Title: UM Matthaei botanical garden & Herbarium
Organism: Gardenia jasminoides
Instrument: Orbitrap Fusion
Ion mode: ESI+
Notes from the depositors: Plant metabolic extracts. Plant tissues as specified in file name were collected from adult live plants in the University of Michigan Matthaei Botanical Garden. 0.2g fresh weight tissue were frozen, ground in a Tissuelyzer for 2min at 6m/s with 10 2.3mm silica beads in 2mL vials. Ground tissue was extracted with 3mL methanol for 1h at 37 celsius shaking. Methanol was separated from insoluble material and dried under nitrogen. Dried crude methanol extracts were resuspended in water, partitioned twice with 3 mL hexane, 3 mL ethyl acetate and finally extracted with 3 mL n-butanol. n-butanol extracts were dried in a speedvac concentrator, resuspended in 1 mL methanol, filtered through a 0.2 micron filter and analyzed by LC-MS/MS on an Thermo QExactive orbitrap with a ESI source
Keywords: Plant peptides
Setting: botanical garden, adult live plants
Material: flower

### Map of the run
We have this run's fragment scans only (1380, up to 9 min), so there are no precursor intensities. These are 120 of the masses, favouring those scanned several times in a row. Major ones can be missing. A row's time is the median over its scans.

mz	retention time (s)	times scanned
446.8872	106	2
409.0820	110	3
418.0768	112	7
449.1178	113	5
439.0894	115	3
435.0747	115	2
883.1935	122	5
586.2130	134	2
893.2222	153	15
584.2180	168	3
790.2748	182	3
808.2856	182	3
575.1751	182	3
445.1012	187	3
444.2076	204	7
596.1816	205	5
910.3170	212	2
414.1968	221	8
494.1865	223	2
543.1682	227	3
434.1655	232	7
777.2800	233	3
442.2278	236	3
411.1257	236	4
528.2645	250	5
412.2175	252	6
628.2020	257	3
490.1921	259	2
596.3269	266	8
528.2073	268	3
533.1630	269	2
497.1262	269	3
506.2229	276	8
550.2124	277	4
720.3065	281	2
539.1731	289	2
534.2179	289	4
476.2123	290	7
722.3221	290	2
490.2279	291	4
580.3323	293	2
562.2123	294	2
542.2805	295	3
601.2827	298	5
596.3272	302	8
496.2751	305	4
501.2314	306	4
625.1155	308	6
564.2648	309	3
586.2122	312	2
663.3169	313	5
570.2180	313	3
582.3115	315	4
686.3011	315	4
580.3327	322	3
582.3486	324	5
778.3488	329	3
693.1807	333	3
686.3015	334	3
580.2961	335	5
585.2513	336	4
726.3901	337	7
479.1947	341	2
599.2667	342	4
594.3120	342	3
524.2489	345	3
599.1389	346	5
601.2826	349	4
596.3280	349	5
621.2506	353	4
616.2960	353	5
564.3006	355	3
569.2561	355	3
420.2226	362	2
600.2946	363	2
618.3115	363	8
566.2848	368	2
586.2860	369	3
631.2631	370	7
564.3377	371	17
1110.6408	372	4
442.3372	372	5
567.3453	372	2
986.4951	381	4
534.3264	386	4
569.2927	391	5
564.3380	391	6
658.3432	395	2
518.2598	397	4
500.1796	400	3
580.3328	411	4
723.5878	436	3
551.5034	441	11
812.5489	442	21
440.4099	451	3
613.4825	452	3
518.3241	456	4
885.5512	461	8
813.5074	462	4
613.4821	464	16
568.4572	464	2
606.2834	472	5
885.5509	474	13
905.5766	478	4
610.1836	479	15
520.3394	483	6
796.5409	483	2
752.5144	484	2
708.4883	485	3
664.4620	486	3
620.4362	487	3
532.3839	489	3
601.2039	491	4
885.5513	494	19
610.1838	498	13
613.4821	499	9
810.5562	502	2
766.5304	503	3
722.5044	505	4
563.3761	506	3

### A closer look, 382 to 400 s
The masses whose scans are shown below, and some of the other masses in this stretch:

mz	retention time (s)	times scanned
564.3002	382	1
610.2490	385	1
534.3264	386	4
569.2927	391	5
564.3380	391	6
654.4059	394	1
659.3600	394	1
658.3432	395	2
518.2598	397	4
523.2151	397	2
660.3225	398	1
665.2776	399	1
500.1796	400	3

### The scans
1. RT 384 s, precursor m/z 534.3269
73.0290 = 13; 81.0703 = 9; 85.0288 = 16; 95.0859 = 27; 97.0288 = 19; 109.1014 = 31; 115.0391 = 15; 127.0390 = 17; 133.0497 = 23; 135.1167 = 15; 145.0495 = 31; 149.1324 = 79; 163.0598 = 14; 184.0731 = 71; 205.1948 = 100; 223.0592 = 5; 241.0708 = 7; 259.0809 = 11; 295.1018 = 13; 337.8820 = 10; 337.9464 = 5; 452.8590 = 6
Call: By mass alone: 149.1324 C11H17+, 145.0495 C6H9O4+, 133.0497 C5H9O4+, 109.1014 C8H13+, 95.0859 C7H11+.

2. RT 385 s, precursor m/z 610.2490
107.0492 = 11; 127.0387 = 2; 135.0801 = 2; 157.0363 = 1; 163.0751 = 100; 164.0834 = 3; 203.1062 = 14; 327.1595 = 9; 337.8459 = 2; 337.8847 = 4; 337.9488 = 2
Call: Fragments: 203.1062 C13H15O2+, 163.0751 C10H11O2+. Ion formula probably C29H40NO13+.

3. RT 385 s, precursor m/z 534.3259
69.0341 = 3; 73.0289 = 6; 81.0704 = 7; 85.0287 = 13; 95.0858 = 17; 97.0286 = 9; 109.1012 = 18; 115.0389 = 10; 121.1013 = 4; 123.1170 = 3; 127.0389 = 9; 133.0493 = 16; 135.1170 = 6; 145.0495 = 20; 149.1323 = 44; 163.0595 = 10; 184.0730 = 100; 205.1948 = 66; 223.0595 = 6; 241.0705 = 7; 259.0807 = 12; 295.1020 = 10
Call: By mass alone: 149.1323 C11H17+, 145.0495 C6H9O4+, 133.0493 C5H9O4+, 109.1012 C8H13+, 95.0858 C7H11+.

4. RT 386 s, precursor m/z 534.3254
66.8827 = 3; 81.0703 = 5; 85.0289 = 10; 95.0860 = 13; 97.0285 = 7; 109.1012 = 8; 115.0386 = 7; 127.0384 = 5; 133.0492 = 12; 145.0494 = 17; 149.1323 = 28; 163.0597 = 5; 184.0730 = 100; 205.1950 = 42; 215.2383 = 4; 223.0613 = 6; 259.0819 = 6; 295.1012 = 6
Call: By mass alone: 149.1323 C11H17+, 145.0494 C6H9O4+, 109.1012 C8H13+, 95.0860 C7H11+, 85.0289 C4H5O2+.

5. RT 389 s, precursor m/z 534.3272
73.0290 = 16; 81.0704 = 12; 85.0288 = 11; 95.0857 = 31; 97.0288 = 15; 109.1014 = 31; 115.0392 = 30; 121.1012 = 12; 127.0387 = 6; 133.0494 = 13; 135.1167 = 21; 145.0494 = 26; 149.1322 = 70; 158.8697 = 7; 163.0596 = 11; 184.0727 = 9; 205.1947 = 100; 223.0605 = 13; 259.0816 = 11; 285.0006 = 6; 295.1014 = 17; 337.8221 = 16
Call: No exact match. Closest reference: Linalyl beta-vicianoside, C=CC(C)(CCC=C(C)C)OC1OC(COC2OCC(O)C(O)C2O)C(O)C(O)C1O ([M+NH4]+ 466.2647), shifted by +68.0626 (+C5H8). Likely C26H44O10, observed as [M+NH4]+. Treat the relationship as a lead only.

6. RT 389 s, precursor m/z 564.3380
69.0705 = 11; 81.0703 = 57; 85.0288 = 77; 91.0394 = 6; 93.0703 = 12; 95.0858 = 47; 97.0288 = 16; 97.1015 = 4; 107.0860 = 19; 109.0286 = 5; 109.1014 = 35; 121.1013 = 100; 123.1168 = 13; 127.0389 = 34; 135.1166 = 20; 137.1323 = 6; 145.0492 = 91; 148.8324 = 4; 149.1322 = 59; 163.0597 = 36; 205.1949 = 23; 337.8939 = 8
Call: [M+NH4]+ of C27H46O11; a weak lead is CC(C)=CCCC(C)=CCCC(C)=CCOC1OC(CO)C(OC2OC(CO)C(O)C(O)C2O)C(O)C1O or something close to it.
Candidates for C27H46O11 [M+NH4]+, with the chance of each: CC(C)=CCCC(C)=CCCC(C)=CCOC1OC(CO)C(OC2OC(CO)C(O)C(O)C2O)C(O)C1O, p=16% | CC(C)=CCCC(C)=CCCC(C)=CCOC1OC(COC2OC(CO)C(O)C(O)C2O)C(O)C(O)C1O (in silico), p=4% | not listed, p=80%

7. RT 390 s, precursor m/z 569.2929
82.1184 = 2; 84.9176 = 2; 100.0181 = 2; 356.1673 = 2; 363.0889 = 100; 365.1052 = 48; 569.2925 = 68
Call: Elutes with scan 6, and together they fit one molecule, C27H46O11, as [M+NH4]+ there and [M+Na]+ here. The ion is then C27H46NaO11+.

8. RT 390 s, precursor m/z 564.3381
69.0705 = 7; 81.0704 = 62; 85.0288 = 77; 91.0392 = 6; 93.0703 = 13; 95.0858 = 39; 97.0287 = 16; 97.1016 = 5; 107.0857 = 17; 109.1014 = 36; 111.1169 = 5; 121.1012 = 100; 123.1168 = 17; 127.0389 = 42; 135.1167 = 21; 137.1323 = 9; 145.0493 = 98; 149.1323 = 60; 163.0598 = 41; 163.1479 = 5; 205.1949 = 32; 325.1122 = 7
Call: Peaks explained: 145.0493 C6H9O4+, 121.1012 C9H13+, 85.0288 C4H5O2+. [M+NH4]+ of C27H46O11; a weak lead is CC(C)=CCCC(C)=CCCC(C)=CCOC1OC(CO)C(OC2OC(CO)C(O)C(O)C2O)C(O)C1O or something close to it.
Candidates for C27H46O11 [M+NH4]+, with the chance of each: CC(C)=CCCC(C)=CCCC(C)=CCOC1OC(CO)C(OC2OC(CO)C(O)C(O)C2O)C(O)C1O, p=16% | CC(C)=CCCC(C)=CCCC(C)=CCOC1OC(COC2OC(CO)C(O)C(O)C2O)C(O)C(O)C1O (in silico), p=4% | not listed, p=80%

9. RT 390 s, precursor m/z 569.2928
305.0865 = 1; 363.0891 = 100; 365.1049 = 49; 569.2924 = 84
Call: Comes out with scan 6, and together they fit one molecule, C27H46O11, as [M+NH4]+ there and [M+Na]+ here. So this ion is probably C27H46NaO11+.

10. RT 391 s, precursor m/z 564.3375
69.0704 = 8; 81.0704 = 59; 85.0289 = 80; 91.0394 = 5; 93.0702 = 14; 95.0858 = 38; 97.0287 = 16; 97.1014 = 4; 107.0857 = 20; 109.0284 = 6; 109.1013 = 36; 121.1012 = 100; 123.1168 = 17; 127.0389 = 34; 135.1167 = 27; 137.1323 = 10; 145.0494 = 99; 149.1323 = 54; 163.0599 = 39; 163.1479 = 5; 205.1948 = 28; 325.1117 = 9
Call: [M+NH4]+ of C27H46O11; a weak lead is CC(C)=CCCC(C)=CCCC(C)=CCOC1OC(CO)C(OC2OC(CO)C(O)C(O)C2O)C(O)C1O or something close to it.
Candidates for C27H46O11 [M+NH4]+, with the chance of each: CC(C)=CCCC(C)=CCCC(C)=CCOC1OC(CO)C(OC2OC(CO)C(O)C(O)C2O)C(O)C1O, p=16% | CC(C)=CCCC(C)=CCCC(C)=CCOC1OC(COC2OC(CO)C(O)C(O)C2O)C(O)C(O)C1O (in silico), p=4% | not listed, p=80%

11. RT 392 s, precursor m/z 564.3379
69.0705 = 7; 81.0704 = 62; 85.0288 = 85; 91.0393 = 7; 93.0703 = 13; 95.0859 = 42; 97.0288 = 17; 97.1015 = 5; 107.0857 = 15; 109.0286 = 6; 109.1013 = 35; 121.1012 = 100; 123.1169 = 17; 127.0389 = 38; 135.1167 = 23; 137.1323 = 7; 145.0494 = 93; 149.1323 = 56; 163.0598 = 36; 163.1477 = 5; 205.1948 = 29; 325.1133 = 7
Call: Fragments: 145.0494 C6H9O4+, 121.1012 C9H13+, 85.0288 C4H5O2+. [M+NH4]+ of C27H46O11; a weak lead is CC(C)=CCCC(C)=CCCC(C)=CCOC1OC(CO)C(OC2OC(CO)C(O)C(O)C2O)C(O)C1O or something close to it.
Candidates for C27H46O11 [M+NH4]+, with the chance of each: CC(C)=CCCC(C)=CCCC(C)=CCOC1OC(CO)C(OC2OC(CO)C(O)C(O)C2O)C(O)C1O, p=16% | CC(C)=CCCC(C)=CCCC(C)=CCOC1OC(COC2OC(CO)C(O)C(O)C2O)C(O)C(O)C1O (in silico), p=4% | not listed, p=80%

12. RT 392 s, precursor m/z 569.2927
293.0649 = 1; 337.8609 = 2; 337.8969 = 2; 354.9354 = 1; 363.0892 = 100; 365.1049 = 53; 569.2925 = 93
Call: Comes out with scan 6, and together they fit one molecule, C27H46O11, as [M+NH4]+ there and [M+Na]+ here. So this ion is probably C27H46NaO11+.

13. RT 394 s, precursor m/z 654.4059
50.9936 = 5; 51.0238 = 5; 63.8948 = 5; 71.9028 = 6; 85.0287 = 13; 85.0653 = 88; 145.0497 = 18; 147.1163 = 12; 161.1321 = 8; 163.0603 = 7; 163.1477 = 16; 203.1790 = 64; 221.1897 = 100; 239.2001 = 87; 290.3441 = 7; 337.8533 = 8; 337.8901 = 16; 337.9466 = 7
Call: Ion formula probably C31H60NO13+.
Candidates for C31H56O13 [M+NH4]+, with the chance of each: COC(=O)CCCCCCCC=CCCCCCCC(C)OC1OC(CO)C(O)C(O)C1OC1OC(CO)C(O)C(O)C1O, p=36% | COC(=O)CCCCCCCC=CCCCCCCCCOC1OC(CO)C(O)C(O)C1OC1OC(CO)C(O)C(O)C1O, p=4% | CCOC(=O)CCCCCCCC=CCCCCCC(C)OC1OC(CO)C(O)C(O)C1OC1OC(CO)C(O)C(O)C1O, p=3% | not listed, p=57%

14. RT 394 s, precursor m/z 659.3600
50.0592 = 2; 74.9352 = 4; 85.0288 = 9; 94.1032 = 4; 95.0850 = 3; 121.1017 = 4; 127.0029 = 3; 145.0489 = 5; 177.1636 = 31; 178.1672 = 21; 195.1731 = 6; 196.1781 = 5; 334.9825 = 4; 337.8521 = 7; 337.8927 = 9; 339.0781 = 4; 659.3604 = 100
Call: By mass alone: 127.0029 C5H3O4+, 121.1017 C9H13+, 95.0850 C7H11+, 85.0288 C4H5O2+.

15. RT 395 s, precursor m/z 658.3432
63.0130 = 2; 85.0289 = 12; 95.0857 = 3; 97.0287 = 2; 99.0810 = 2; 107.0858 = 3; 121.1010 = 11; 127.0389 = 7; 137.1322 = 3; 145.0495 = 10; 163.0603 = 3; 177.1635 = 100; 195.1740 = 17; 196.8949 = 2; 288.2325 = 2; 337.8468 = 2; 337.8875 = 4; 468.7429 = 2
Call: Peaks explained: 195.1740 C13H23O+, 177.1635 C13H21+, 85.0289 C4H5O2+. Ion formula probably C32H52NO13+.

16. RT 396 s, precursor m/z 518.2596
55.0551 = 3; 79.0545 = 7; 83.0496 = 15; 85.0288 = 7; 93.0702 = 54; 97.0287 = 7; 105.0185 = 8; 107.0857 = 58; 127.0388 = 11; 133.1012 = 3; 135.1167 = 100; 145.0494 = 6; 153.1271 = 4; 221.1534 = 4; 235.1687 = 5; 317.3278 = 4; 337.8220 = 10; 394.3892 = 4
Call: Assigned product ions: 135.1167 C10H15+, 107.0857 C8H11+. Likely formula C24H36O11 ([M+NH4]+, ion C24H40NO11+).

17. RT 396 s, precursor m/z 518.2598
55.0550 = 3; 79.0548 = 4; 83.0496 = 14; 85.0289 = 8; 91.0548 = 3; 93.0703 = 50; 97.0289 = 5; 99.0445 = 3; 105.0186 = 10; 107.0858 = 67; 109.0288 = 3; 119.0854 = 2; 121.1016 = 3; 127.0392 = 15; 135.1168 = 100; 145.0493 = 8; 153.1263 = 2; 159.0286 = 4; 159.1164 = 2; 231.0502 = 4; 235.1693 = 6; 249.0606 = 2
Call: Assigned product ions: 135.1168 C10H15+, 127.0392 C6H7O3+, 107.0858 C8H11+, 105.0186 C3H5O4+, 93.0703 C7H9+, 83.0496 C5H7O+. Likely formula C24H36O11 ([M+NH4]+, ion C24H40NO11+).

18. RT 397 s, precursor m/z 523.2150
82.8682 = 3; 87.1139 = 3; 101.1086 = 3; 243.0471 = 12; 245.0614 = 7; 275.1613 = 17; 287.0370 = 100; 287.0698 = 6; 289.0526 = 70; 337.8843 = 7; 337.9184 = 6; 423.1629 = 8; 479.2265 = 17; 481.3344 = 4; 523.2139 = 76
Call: Appears at about the same time as scan 16, and the two masses fit one molecule, C24H36O11, as [M+NH4]+ there and [M+Na]+ here. So this ion is probably C24H36NaO11+.

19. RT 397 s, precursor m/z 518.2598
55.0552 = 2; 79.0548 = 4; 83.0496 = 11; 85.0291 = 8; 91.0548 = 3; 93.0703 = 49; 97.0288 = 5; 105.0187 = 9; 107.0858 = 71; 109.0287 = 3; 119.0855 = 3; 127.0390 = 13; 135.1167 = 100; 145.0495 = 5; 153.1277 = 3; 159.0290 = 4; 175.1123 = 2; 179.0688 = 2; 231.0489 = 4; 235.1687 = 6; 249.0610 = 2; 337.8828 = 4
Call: Likely formula C24H36O11 ([M+NH4]+, ion C24H40NO11+).

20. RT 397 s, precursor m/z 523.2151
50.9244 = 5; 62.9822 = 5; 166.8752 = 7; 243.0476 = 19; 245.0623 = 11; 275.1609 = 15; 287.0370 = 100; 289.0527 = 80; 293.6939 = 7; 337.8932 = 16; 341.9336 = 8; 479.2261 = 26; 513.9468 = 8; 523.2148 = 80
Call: Elutes with scan 16, and together they fit one molecule, C24H36O11, as [M+NH4]+ there and [M+Na]+ here. The ion is then C24H36NaO11+.

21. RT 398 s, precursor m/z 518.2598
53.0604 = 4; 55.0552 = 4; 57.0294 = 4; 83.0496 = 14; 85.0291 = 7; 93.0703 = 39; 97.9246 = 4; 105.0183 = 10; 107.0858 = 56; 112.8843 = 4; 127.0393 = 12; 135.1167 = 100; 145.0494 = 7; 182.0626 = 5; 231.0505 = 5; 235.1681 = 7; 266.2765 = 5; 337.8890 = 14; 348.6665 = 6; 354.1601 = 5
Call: Fragment formulas: 135.1167 C10H15+, 107.0858 C8H11+, 93.0703 C7H9+, 83.0496 C5H7O+. Likely formula C24H36O11 ([M+NH4]+, ion C24H40NO11+).

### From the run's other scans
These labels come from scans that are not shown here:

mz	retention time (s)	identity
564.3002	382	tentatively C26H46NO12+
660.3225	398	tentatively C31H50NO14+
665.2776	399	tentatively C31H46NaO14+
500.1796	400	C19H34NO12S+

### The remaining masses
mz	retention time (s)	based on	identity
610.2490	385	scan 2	tentatively C29H40NO13+
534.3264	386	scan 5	probably C26H44O10 [M+NH4]+
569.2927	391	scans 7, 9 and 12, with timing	probably [M+Na]+ of the molecule that gives 564.3380 (C27H46O11)
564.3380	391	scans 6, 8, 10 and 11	tentatively CC(C)=CCCC(C)=CCCC(C)=CCOC1OC(CO)C(OC2OC(CO)C(O)C(O)C2O)C(O)C1O or an isomer, C27H46O11 [M+NH4]+
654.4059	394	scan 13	tentatively C31H60NO13+
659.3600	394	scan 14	unlabelled
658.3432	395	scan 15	tentatively C32H52NO13+
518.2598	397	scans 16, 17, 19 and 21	probably C24H36O11 [M+NH4]+
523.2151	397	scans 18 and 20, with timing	probably [M+Na]+ of the molecule that gives 518.2598 (C24H36O11)

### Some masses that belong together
- At 391 s, 2 masses probably come from one molecule, tentatively CC(C)=CCCC(C)=CCCC(C)=CCOC1OC(CO)C(OC2OC(CO)C(O)C(O)C2O)C(O)C1O or an isomer (C27H46O11): 564.3380 [M+NH4]+ and 569.2927 [M+Na]+.
- At 397 s, 2 masses probably come from one molecule, C24H36O11: 518.2598 [M+NH4]+ and 523.2151 [M+Na]+.